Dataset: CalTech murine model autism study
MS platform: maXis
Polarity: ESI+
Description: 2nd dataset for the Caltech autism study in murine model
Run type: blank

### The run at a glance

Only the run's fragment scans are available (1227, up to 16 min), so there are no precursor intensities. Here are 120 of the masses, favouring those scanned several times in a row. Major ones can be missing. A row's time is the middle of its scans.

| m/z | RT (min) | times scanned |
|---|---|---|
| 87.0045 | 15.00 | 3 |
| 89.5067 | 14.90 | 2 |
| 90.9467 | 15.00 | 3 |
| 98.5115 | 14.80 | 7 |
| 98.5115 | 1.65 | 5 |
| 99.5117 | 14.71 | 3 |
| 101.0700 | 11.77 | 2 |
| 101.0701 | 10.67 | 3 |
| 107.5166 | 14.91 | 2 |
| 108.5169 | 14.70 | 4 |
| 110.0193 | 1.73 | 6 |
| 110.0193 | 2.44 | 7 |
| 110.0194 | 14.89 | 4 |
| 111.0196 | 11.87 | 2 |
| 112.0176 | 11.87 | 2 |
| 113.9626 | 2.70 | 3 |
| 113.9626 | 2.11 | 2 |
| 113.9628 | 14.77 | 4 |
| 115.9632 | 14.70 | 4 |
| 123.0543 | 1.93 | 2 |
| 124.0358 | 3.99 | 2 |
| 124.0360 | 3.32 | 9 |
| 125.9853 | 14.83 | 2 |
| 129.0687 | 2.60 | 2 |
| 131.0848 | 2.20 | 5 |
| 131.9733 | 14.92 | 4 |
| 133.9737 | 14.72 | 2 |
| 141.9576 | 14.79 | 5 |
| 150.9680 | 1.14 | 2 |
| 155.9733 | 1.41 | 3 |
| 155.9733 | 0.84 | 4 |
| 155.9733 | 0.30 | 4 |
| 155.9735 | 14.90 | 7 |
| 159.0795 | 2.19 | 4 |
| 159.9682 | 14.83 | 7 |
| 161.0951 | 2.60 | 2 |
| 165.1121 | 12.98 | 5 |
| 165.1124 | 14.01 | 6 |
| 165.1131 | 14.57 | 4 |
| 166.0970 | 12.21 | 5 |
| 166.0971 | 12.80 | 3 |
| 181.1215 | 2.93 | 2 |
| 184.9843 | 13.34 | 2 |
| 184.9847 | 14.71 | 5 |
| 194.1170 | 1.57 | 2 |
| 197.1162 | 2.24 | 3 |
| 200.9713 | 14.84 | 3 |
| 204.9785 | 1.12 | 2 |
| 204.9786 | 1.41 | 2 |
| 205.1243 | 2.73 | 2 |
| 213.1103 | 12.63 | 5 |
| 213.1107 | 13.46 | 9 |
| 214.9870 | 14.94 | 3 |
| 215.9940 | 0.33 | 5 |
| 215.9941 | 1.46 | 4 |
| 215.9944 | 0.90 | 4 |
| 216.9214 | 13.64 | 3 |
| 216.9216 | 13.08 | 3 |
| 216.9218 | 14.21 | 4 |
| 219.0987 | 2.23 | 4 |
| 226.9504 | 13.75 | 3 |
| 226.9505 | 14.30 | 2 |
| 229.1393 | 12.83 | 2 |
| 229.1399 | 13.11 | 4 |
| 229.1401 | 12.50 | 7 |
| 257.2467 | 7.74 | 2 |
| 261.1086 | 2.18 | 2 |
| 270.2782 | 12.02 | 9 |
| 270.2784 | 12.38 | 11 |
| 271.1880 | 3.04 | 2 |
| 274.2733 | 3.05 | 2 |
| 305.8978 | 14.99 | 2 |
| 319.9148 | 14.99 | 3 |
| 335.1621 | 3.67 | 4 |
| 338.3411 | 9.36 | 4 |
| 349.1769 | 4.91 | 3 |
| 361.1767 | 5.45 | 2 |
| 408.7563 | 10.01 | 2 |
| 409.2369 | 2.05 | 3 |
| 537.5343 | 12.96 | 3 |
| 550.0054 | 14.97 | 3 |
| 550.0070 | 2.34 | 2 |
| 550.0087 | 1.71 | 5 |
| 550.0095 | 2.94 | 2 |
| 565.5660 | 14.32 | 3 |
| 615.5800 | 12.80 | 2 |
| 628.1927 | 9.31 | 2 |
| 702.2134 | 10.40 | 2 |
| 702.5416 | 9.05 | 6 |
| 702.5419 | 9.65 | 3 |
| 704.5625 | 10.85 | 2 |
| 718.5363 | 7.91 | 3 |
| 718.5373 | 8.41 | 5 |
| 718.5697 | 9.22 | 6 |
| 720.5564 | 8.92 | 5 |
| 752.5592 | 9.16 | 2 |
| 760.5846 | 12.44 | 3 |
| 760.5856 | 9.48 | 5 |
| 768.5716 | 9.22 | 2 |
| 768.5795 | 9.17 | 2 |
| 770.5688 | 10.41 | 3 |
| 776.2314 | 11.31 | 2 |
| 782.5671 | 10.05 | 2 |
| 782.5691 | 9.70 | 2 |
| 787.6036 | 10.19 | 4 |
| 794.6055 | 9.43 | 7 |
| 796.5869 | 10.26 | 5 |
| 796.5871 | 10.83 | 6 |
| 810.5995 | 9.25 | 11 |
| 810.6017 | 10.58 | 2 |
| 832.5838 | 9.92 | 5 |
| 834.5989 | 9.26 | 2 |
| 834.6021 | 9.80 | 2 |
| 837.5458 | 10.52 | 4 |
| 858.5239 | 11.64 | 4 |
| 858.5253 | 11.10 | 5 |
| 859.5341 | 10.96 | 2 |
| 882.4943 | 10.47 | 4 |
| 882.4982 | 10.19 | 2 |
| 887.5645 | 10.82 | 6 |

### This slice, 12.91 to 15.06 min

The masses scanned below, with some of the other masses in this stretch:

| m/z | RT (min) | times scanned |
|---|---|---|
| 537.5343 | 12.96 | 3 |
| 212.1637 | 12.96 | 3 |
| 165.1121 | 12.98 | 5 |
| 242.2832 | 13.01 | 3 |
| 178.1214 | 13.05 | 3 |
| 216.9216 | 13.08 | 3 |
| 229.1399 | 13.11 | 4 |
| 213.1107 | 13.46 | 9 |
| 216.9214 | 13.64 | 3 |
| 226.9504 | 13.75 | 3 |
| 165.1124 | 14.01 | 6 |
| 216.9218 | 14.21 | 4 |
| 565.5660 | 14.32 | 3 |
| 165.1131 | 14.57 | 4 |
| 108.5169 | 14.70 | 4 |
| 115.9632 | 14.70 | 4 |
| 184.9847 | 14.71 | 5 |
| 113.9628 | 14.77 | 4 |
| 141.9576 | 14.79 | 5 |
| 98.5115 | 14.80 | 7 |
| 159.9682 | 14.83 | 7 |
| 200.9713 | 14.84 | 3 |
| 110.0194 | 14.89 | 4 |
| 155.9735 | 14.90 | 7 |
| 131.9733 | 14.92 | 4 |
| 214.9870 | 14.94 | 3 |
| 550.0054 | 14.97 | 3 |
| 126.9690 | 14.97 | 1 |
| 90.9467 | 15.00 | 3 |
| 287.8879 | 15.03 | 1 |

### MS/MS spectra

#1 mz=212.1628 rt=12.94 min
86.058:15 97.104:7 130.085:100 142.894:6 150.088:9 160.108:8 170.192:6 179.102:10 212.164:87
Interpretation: Best ion formula, uncertain: C12H22NO2+. A better scan would help confirm this.

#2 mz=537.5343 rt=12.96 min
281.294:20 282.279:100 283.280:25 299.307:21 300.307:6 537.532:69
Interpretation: Tentatively N-[2-(hexadecanoylamino)ethyl]hexadecanamide, CCCCCCCCCCCCCCCC(=O)NCCNC(=O)CCCCCCCCCCCCCCC or a related isomer (C34H68N2O2, [M+H]+). Confidence 0.50.
Peaks:
m/z 537.532 C34H69N2O2+ (precursor)
m/z 299.307 C18H39N2O+
m/z 282.279 C18H36NO+
m/z 281.294 C18H37N2+
Ranked candidates for C34H68N2O2 [M+H]+:
N-[2-(hexadecanoylamino)ethyl]hexadecanamide, CCCCCCCCCCCCCCCC(=O)NCCNC(=O)CCCCCCCCCCCCCCC 48%
not listed 52%

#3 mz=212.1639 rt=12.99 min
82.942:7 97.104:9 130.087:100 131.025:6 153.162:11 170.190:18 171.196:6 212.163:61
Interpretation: C12H22NO2+; most likely C12H21NO2 as [M+H]+. No structure assigned. A better scan would help confirm this. Confidence 0.75.
Peaks:
m/z 212.163 C12H22NO2+ (precursor)
m/z 130.087 C6H12NO2+ (C6H10 lost)

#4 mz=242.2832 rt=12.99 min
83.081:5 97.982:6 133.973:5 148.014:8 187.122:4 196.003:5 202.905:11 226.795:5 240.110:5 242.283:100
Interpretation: Best ion formula, uncertain: C16H36N+.

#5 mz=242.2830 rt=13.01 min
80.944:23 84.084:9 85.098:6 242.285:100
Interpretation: Best ion formula, uncertain: C16H36N+. A better scan would help confirm this.

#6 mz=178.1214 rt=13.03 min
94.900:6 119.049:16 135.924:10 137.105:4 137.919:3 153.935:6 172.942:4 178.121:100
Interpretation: The ion is C11H16NO+. A better scan would help confirm this.

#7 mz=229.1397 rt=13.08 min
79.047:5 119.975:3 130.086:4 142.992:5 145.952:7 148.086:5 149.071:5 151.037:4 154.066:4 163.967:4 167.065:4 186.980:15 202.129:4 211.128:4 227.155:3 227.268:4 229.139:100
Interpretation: Mass differences fit H2O to 211.128, HCN to 202.129. No confident formula. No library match.

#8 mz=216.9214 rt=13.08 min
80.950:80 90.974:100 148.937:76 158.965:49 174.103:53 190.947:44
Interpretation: Reads as salt cluster ion (C2O2ClF3Na3+). A better scan would help confirm this. Confidence 0.92.

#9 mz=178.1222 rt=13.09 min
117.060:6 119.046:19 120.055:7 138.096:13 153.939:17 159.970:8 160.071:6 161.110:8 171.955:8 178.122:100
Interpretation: The ion is C11H16NO+. A better scan would help confirm this.

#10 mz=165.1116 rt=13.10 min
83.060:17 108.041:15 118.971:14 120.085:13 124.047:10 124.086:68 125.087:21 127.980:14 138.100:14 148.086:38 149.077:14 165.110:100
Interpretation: Mass differences fit NH3 to 148.086, HCN to 138.100. No confident formula. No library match.

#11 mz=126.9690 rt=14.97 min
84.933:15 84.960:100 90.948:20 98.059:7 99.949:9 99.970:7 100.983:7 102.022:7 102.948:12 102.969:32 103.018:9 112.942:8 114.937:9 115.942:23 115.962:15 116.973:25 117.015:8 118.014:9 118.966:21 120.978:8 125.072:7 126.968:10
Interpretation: Mass differences fit 2 H2O to 90.948, C2H2O to 84.960. No confident formula. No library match.

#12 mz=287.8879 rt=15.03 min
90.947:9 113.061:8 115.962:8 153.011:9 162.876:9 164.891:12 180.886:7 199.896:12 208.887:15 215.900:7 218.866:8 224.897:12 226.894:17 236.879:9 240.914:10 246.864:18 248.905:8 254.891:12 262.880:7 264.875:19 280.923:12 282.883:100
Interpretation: Reads as inorganic or metal-containing ion. A better scan would help confirm this. Confidence 0.73.

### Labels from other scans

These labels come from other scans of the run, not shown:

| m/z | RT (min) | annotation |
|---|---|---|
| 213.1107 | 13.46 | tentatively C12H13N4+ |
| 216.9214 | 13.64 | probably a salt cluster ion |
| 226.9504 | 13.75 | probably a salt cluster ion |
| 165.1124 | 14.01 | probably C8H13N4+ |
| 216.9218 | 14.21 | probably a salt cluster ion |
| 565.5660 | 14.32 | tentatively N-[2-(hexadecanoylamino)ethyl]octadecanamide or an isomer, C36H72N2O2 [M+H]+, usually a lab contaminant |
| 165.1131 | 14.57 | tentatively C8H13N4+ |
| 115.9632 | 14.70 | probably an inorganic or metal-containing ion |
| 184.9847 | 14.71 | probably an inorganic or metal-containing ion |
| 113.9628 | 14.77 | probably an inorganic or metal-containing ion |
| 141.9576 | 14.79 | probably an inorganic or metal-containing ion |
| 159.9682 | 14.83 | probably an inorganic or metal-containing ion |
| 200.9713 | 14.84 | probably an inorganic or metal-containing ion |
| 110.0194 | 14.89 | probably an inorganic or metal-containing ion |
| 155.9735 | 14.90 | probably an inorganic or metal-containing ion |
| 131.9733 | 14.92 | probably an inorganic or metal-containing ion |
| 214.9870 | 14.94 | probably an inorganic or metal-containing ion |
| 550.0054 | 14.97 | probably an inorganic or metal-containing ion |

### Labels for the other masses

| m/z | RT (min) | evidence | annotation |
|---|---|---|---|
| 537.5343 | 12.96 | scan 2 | tentatively N-[2-(hexadecanoylamino)ethyl]hexadecanamide or an isomer, C34H68N2O2 [M+H]+, usually a lab contaminant |
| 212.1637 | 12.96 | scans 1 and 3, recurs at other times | probably C12H21NO2 [M+H]+ (perhaps background, or a peak's tail) |
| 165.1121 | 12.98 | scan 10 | unknown |
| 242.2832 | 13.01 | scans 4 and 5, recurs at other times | tentatively C16H36N+ (perhaps background, or a peak's tail) |
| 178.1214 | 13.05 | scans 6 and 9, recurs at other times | probably C11H16NO+ (perhaps background, or a peak's tail) |
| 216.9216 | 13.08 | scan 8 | probably a salt cluster ion |
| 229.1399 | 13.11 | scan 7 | unknown |
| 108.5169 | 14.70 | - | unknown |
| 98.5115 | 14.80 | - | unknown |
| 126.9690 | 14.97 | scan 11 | unknown |
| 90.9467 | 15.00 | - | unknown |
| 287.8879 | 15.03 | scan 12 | probably an inorganic or metal-containing ion |